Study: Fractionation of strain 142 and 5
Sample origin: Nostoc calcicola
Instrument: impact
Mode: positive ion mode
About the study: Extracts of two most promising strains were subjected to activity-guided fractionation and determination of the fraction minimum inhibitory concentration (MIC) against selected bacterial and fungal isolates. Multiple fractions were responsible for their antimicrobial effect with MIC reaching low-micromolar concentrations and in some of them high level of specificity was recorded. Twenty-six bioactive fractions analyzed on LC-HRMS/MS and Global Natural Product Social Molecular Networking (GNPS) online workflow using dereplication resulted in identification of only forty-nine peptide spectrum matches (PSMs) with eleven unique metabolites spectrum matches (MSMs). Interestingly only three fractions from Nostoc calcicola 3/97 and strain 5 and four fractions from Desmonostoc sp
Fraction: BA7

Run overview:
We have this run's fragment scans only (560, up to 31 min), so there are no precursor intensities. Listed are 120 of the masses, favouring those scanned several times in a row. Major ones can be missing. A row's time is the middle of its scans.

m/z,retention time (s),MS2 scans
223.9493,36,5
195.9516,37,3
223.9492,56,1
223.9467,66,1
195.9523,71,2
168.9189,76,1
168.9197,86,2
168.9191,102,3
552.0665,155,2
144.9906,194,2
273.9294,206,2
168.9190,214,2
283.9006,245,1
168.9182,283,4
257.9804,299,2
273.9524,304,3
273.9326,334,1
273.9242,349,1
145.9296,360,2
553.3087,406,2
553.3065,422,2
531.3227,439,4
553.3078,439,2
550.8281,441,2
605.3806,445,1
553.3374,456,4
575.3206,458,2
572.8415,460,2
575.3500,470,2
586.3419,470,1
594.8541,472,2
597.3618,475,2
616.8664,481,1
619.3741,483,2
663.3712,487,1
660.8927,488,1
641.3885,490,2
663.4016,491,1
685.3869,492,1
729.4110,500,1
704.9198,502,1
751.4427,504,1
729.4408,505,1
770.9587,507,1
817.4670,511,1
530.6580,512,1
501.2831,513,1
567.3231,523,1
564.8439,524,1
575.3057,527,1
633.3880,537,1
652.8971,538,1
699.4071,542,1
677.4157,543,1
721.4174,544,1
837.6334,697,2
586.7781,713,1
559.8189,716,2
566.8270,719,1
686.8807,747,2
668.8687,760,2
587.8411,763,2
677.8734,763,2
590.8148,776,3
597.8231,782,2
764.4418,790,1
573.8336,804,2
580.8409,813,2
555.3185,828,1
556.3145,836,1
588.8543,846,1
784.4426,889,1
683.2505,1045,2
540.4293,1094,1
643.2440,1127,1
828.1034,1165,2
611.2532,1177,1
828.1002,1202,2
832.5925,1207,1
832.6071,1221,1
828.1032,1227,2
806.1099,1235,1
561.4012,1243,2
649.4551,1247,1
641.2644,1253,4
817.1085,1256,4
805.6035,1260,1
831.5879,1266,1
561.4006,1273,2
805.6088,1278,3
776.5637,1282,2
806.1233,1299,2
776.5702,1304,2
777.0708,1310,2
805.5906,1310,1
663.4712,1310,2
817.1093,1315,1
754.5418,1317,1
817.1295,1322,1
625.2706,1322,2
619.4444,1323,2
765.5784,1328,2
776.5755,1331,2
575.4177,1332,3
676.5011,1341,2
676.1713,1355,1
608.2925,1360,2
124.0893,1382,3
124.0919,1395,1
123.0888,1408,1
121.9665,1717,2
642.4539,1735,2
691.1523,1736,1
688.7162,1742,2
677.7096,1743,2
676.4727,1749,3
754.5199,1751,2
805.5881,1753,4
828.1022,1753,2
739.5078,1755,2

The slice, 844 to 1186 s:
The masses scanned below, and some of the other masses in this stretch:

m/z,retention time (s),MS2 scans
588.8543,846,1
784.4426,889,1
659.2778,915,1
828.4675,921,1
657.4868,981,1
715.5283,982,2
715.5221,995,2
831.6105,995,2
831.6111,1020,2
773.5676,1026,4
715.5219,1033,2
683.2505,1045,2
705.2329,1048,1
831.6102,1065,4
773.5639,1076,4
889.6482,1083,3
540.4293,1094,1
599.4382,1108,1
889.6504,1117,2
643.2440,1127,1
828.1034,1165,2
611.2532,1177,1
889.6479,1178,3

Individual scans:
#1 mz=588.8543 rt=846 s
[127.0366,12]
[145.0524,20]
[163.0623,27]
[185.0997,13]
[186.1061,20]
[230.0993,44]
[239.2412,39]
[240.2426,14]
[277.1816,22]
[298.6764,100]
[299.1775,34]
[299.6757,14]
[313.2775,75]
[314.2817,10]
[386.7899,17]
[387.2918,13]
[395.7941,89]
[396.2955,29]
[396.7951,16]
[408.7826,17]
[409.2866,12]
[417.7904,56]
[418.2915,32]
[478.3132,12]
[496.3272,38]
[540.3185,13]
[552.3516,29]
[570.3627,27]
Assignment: Not annotated.

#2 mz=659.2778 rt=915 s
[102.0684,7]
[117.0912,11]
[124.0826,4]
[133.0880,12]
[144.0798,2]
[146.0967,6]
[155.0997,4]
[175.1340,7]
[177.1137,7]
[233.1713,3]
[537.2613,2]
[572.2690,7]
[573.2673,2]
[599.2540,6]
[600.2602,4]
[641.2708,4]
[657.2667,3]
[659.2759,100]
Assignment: C34H41F2N2O9+ fits the precursor's mass; [M+H]+ of C34H40F2N2O9. Structure not assigned.
Assigned peaks: 117.0912 C6H13O2+ | 146.0967 C10H12N+ | 175.1340 C9H19O3+ | 599.2540 C33H37F2O8+ | 600.2602 C32H39FNO9+ | 641.2708 C34H39F2N2O8+ | 659.2759 precursor

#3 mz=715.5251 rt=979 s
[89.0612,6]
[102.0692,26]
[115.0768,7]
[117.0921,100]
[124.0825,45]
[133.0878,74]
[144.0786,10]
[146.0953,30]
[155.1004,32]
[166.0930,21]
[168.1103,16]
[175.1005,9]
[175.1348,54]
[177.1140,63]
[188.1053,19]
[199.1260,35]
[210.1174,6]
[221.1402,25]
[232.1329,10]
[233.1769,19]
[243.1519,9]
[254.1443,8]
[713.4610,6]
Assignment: Best ion formula, uncertain: C36H75O13+. Estimated probability 0.58.
Assigned peaks: 89.0612 C4H9O2+ | 115.0768 C6H11O2+ | 117.0921 C6H13O2+ | 175.1348 C9H19O3+ | 233.1769 C12H25O4+

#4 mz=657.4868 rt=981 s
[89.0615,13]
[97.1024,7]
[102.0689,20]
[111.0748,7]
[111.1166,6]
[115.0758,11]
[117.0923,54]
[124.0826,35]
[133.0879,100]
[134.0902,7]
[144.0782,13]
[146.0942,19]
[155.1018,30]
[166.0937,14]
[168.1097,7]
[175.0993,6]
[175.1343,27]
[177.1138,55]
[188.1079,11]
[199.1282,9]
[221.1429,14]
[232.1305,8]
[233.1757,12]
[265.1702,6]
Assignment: Best ion formula, uncertain: C33H69O12+. This spectrum alone may not be enough to confirm it. Estimated probability 0.57.
Ranked candidates for C33H68O12 [M+H]+: PPG (11), CC(O)COC(C)COC(C)COC(C)COC(C)COC(C)COC(C)COC(C)COC(C)COC(C)COC(C)CO: 45% | other: 55%
Assigned peaks: 89.0615 C4H9O2+ | 97.1024 C7H13+ | 111.1166 C8H15+ | 115.0758 C6H11O2+ | 117.0923 C6H13O2+ | 175.0993 C8H15O4+ | 175.1343 C9H19O3+ | 233.1757 C12H25O4+

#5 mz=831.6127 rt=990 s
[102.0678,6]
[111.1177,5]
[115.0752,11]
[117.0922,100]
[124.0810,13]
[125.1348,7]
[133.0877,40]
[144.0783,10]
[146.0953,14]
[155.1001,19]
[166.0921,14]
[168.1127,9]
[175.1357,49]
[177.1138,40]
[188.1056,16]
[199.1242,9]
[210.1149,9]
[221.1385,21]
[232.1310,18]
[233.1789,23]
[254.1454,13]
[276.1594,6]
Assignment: Best ion formula, uncertain: C42H87O15+. Estimated probability 0.79.
Assigned peaks: 111.1177 C8H15+ | 115.0752 C6H11O2+ | 117.0922 C6H13O2+ | 125.1348 C9H17+ | 175.1357 C9H19O3+ | 233.1789 C12H25O4+

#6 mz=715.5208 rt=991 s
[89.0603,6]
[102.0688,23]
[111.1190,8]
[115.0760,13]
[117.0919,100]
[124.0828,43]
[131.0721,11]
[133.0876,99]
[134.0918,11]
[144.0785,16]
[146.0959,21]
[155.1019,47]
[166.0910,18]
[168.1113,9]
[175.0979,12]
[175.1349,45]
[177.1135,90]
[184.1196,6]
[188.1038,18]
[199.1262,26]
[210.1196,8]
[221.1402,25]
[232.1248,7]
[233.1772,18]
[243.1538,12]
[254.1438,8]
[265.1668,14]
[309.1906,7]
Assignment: Best ion formula, uncertain: C36H75O13+. Estimated probability 0.58.
Assigned peaks: 89.0603 C4H9O2+ | 111.1190 C8H15+ | 115.0760 C6H11O2+ | 117.0919 C6H13O2+ | 175.0979 C8H15O4+ | 175.1349 C9H19O3+ | 233.1772 C12H25O4+ | 265.1668 C12H25O6+

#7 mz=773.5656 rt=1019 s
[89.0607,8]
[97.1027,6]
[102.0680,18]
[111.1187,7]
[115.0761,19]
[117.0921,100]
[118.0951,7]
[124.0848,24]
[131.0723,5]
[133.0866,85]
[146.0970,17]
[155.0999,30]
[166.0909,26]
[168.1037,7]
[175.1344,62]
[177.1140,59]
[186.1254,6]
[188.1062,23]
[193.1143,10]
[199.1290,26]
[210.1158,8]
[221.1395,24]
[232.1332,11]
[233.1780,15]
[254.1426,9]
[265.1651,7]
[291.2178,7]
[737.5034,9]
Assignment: C39H81O14+; most likely C39H80O14 as [M+H]+. No structure assigned. Estimated probability 0.79.
Assigned peaks: 89.0607 C4H9O2+ | 97.1027 C7H13+ | 111.1187 C8H15+ | 115.0761 C6H11O2+ | 117.0921 C6H13O2+ | 175.1344 C9H19O3+ | 233.1780 C12H25O4+ | 265.1651 C12H25O6+ | 291.2178 C15H31O5+

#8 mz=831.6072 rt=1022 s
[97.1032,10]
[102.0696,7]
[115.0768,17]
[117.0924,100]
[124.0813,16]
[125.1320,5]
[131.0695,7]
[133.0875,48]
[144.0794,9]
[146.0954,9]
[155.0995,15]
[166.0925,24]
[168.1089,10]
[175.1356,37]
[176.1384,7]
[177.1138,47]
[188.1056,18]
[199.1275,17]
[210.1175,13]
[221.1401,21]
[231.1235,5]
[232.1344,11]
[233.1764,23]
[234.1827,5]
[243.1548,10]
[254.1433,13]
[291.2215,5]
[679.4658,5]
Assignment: C42H87O15+; most likely C42H86O15 as [M+H]+. No structure assigned. This scan alone may not settle the call. Estimated probability 0.73.
Ranked candidates for C42H86O15 [M+H]+: CC(O)COC(C)COC(C)COC(C)COC(C)COC(C)COC(C)COC(C)COC(C)COC(C)COC(C)COC(C)COC(C)COC(C)CO: 13% | other: 87%
Assigned peaks: 97.1032 C7H13+ | 115.0768 C6H11O2+ | 117.0924 C6H13O2+ | 125.1320 C9H17+ | 175.1356 C9H19O3+ | 231.1235 C11H19O5+ | 233.1764 C12H25O4+ | 291.2215 C15H31O5+

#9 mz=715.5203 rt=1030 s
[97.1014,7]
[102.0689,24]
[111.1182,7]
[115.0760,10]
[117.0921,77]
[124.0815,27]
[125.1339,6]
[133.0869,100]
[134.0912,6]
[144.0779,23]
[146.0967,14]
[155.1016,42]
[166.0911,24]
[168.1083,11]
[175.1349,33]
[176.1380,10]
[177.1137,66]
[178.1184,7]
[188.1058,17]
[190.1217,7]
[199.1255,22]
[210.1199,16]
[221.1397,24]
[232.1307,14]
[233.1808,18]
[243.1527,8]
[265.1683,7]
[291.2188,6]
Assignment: Best ion formula, uncertain: C36H75O13+. Estimated probability 0.58.
Assigned peaks: 97.1014 C7H13+ | 111.1182 C8H15+ | 115.0760 C6H11O2+ | 117.0921 C6H13O2+ | 125.1339 C9H17+ | 175.1349 C9H19O3+ | 265.1683 C12H25O6+ | 291.2188 C15H31O5+

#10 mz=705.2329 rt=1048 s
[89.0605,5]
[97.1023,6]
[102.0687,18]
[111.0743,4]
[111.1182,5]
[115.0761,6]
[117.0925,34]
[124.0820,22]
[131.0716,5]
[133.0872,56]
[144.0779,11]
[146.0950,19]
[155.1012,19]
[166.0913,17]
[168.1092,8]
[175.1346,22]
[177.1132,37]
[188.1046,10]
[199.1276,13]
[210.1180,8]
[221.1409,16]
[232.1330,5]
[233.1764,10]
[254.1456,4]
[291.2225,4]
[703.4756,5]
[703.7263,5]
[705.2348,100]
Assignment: Low-mass fragments fit 111.1182 C8H15+, 97.1023 C7H13+, 89.0605 C4H9O2+.

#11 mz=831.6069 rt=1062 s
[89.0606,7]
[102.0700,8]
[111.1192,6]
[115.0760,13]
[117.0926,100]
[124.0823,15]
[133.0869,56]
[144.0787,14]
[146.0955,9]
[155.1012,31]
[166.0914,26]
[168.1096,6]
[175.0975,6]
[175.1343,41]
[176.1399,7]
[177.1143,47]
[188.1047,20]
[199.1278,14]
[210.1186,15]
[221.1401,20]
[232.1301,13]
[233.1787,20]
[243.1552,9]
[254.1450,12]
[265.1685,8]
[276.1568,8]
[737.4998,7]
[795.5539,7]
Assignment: C42H87O15+; most likely C42H86O15 as [M+H]+. No structure assigned. This scan alone may not settle the call. Estimated probability 0.72.
Ranked candidates for C42H86O15 [M+H]+: CC(O)COC(C)COC(C)COC(C)COC(C)COC(C)COC(C)COC(C)COC(C)COC(C)COC(C)COC(C)COC(C)COC(C)CO: 13% | other: 87%
Assigned peaks: 89.0606 C4H9O2+ | 111.1192 C8H15+ | 115.0760 C6H11O2+ | 117.0926 C6H13O2+ | 175.0975 C8H15O4+ | 175.1343 C9H19O3+ | 233.1787 C12H25O4+ | 265.1685 C12H25O6+

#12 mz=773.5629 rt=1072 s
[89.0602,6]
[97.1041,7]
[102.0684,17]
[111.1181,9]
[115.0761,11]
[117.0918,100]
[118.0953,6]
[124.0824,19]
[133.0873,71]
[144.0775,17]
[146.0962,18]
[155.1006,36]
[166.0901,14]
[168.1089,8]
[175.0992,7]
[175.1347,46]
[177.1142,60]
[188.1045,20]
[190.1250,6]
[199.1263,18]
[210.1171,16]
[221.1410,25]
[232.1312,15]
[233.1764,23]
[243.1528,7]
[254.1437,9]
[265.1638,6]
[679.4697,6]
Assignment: C39H81O14+; most likely C39H80O14 as [M+H]+. No structure assigned. Estimated probability 0.79.
Assigned peaks: 89.0602 C4H9O2+ | 111.1181 C8H15+ | 115.0761 C6H11O2+ | 117.0918 C6H13O2+ | 175.0992 C8H15O4+ | 175.1347 C9H19O3+ | 233.1764 C12H25O4+ | 265.1638 C19H21O+

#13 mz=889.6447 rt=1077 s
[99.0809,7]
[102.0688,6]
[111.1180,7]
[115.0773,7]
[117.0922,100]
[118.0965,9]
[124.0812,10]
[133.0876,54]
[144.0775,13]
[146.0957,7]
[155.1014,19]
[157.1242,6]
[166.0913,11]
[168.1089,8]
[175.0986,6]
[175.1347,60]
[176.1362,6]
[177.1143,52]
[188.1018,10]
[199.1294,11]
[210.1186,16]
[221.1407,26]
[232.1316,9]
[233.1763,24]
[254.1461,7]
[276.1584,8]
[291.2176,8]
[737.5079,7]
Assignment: C45H93O16+; most likely C45H92O16 as [M+H]+. No structure assigned. This scan alone may not settle the call. Estimated probability 0.77.
Ranked candidates for C45H92O16 [M+H]+: CC(O)COC(C)COC(C)COC(C)COC(C)COC(C)COC(C)COC(C)COC(C)COC(C)COC(C)COC(C)COC(C)COC(C)COC(C)CO: 29% | other: 71%
Assigned peaks: 99.0809 C6H11O+ | 111.1180 C8H15+ | 115.0773 C6H11O2+ | 117.0922 C6H13O2+ | 157.1242 C9H17O2+ | 175.0986 C8H15O4+ | 175.1347 C9H19O3+ | 233.1763 C12H25O4+ | 291.2176 C15H31O5+

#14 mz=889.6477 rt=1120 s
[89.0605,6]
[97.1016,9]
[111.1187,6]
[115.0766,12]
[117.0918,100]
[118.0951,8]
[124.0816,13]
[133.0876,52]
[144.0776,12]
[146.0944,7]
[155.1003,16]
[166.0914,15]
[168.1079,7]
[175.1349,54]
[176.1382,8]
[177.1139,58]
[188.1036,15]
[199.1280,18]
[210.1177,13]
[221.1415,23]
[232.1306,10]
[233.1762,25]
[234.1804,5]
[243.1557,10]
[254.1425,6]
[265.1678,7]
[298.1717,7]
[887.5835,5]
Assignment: C45H93O16+; most likely C45H92O16 as [M+H]+. No structure assigned. Estimated probability 0.91.
Ranked candidates for C45H92O16 [M+H]+: CC(O)COC(C)COC(C)COC(C)COC(C)COC(C)COC(C)COC(C)COC(C)COC(C)COC(C)COC(C)COC(C)COC(C)COC(C)CO: 36% | other: 64%
Assigned peaks: 89.0605 C4H9O2+ | 97.1016 C7H13+ | 111.1187 C8H15+ | 115.0766 C6H11O2+ | 117.0918 C6H13O2+ | 175.1349 C9H19O3+ | 233.1762 C12H25O4+ | 265.1678 C12H25O6+

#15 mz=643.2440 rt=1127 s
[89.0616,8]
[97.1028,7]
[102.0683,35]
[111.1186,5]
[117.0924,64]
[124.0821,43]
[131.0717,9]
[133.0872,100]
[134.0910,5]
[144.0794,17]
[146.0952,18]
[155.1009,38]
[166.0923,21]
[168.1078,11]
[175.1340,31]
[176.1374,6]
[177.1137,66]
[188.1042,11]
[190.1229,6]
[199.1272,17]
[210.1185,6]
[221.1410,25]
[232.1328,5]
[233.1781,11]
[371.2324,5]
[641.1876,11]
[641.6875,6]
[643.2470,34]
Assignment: Low-mass fragments fit 111.1186 C8H15+, 97.1028 C7H13+, 89.0616 C4H9O2+.

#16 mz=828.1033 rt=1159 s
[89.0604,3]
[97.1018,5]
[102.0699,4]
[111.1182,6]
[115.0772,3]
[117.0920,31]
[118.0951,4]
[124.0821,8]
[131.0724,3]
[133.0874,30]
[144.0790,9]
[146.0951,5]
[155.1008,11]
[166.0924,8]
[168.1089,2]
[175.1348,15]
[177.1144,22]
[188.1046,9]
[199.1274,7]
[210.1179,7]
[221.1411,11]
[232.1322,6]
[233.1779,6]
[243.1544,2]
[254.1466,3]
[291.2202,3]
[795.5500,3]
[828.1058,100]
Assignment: Low-mass fragments fit 111.1182 C8H15+, 97.1018 C7H13+, 89.0604 C4H9O2+.

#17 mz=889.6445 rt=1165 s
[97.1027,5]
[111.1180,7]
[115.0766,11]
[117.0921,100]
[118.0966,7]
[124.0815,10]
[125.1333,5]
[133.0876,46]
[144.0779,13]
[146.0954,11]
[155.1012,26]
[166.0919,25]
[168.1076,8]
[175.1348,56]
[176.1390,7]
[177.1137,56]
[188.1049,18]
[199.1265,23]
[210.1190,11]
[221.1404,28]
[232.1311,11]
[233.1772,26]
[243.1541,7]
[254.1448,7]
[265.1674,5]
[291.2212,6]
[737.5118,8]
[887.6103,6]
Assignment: Best ion formula, uncertain: C45H93O16+. This scan alone may not settle the call. Estimated probability 0.59.
Ranked candidates for C45H92O16 [M+H]+: CC(O)COC(C)COC(C)COC(C)COC(C)COC(C)COC(C)COC(C)COC(C)COC(C)COC(C)COC(C)COC(C)COC(C)COC(C)CO: 22% | other: 78%
Assigned peaks: 97.1027 C7H13+ | 111.1180 C8H15+ | 115.0766 C6H11O2+ | 117.0921 C6H13O2+ | 125.1333 C9H17+ | 175.1348 C9H19O3+ | 233.1772 C12H25O4+ | 265.1674 C12H25O6+ | 291.2212 C15H31O5+

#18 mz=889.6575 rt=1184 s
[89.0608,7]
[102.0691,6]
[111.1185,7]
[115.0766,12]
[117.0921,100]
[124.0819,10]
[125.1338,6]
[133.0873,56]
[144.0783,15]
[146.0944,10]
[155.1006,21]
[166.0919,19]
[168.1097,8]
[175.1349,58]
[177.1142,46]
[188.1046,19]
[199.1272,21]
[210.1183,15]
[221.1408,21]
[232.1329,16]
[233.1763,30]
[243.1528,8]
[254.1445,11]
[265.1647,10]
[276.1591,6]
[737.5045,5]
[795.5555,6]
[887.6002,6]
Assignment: C45H93O16+; most likely C45H92O16 as [M+H]+. No structure assigned. Estimated probability 0.92.
Ranked candidates for C45H92O16 [M+H]+: CC(O)COC(C)COC(C)COC(C)COC(C)COC(C)COC(C)COC(C)COC(C)COC(C)COC(C)COC(C)COC(C)COC(C)COC(C)CO: 36% | other: 64%
Assigned peaks: 89.0608 C4H9O2+ | 111.1185 C8H15+ | 115.0766 C6H11O2+ | 117.0921 C6H13O2+ | 125.1338 C9H17+ | 175.1349 C9H19O3+ | 233.1763 C12H25O4+ | 265.1647 C12H25O6+

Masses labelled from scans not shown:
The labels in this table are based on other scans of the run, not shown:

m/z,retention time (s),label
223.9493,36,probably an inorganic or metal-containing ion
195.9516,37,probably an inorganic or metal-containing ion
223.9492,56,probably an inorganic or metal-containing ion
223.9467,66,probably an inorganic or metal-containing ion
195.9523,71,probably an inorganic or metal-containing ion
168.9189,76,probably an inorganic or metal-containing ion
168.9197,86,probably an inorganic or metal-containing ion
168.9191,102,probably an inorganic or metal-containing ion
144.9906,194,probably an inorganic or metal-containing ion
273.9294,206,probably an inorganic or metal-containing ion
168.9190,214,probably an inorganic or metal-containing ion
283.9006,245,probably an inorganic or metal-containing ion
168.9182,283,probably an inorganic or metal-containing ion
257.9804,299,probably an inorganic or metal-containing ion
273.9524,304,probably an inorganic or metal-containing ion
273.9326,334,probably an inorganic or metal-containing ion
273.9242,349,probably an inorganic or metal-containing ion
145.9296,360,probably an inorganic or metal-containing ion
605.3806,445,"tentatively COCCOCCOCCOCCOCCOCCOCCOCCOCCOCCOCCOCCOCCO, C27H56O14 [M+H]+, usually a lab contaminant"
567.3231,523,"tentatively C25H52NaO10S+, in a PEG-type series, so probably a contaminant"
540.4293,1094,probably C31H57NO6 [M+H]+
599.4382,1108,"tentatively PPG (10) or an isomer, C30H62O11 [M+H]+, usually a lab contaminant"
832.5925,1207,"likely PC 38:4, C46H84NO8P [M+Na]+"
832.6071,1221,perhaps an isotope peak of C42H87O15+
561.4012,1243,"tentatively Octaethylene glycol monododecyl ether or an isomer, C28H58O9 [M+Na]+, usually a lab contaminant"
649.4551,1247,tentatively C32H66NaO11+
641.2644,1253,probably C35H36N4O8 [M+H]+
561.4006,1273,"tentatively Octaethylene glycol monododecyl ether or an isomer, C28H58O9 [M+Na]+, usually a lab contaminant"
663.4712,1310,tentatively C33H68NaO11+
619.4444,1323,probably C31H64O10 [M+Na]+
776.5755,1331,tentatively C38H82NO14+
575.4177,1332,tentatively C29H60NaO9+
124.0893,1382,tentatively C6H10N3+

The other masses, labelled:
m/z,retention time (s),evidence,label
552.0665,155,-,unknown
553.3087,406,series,"likely a PEG-type polymer or detergent, in a series with steps of C2H4O"
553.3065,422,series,"likely a PEG-type polymer or detergent, in a series with steps of C2H4O"
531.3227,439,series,"likely a PEG-type polymer or detergent, in a series with steps of C2H4O"
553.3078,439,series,"likely a PEG-type polymer or detergent, in a series with steps of C2H4O"
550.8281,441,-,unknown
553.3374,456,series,"likely a PEG-type polymer or detergent, in a series with steps of C2H4O"
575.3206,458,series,"likely a PEG-type polymer or detergent, in a series with steps of C2H4O"
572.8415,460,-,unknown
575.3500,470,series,"likely a PEG-type polymer or detergent, in a series with steps of C2H4O"
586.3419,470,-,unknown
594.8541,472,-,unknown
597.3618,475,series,"likely a PEG-type polymer or detergent, in a series with steps of C2H4O"
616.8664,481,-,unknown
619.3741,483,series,"likely a PEG-type polymer or detergent, in a series with steps of C2H4O"
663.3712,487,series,"likely a PEG-type polymer or detergent, in a series with steps of C2H4O"
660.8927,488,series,"likely a PEG-type polymer or detergent, in a series with steps of C2H4O"
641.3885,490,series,"likely a PEG-type polymer or detergent, in a series with steps of C2H4O"
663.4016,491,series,"likely a PEG-type polymer or detergent, in a series with steps of C2H4O"
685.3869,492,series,"likely a PEG-type polymer or detergent, in a series with steps of C2H4O"
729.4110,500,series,"likely a PEG-type polymer or detergent, in a series with steps of C2H4O"
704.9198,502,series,"likely a PEG-type polymer or detergent, in a series with steps of C2H4O"
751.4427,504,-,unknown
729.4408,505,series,"likely a PEG-type polymer or detergent, in a series with steps of C2H4O"
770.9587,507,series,"likely a PEG-type polymer or detergent, in a series with steps of C2H4O"
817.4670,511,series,"likely a PEG-type polymer or detergent, in a series with steps of C2H4O"
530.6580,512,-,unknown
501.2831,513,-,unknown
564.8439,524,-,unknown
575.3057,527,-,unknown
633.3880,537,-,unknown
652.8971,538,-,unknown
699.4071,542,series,"likely a PEG-type polymer or detergent, in a series with steps of C2H4O"
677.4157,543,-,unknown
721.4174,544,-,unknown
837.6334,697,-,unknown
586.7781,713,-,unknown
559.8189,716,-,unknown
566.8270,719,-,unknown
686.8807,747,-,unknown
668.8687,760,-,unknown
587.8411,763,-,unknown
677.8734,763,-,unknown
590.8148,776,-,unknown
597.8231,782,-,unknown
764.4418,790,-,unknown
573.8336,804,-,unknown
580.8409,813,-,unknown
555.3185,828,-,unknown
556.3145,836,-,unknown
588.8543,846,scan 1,unknown
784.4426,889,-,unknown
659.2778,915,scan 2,probably C34H40F2N2O9 [M+H]+
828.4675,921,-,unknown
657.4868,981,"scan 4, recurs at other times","tentatively C33H69O12+ (perhaps background, or a peak's tail)"
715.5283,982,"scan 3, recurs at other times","tentatively C36H75O13+ (perhaps background, or a peak's tail)"
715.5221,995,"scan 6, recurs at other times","tentatively C36H75O13+ (perhaps background, or a peak's tail)"
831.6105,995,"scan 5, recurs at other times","tentatively C42H87O15+ (perhaps background, or a peak's tail)"
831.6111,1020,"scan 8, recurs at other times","probably C42H86O15 [M+H]+ (perhaps background, or a peak's tail)"
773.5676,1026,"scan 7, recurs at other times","probably C39H80O14 [M+H]+ (perhaps background, or a peak's tail)"
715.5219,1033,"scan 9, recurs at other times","tentatively C36H75O13+ (perhaps background, or a peak's tail)"
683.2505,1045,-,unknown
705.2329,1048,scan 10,unknown
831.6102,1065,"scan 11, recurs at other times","probably C42H86O15 [M+H]+ (perhaps background, or a peak's tail)"
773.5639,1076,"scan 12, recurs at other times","probably C39H80O14 [M+H]+ (perhaps background, or a peak's tail)"
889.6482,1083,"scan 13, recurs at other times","probably C45H92O16 [M+H]+ (perhaps background, or a peak's tail)"
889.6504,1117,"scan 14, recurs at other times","probably C45H92O16 [M+H]+ (perhaps background, or a peak's tail)"
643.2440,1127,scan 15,unknown
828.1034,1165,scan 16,unknown
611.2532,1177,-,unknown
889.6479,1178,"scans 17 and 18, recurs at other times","probably C45H92O16 [M+H]+ (perhaps background, or a peak's tail)"
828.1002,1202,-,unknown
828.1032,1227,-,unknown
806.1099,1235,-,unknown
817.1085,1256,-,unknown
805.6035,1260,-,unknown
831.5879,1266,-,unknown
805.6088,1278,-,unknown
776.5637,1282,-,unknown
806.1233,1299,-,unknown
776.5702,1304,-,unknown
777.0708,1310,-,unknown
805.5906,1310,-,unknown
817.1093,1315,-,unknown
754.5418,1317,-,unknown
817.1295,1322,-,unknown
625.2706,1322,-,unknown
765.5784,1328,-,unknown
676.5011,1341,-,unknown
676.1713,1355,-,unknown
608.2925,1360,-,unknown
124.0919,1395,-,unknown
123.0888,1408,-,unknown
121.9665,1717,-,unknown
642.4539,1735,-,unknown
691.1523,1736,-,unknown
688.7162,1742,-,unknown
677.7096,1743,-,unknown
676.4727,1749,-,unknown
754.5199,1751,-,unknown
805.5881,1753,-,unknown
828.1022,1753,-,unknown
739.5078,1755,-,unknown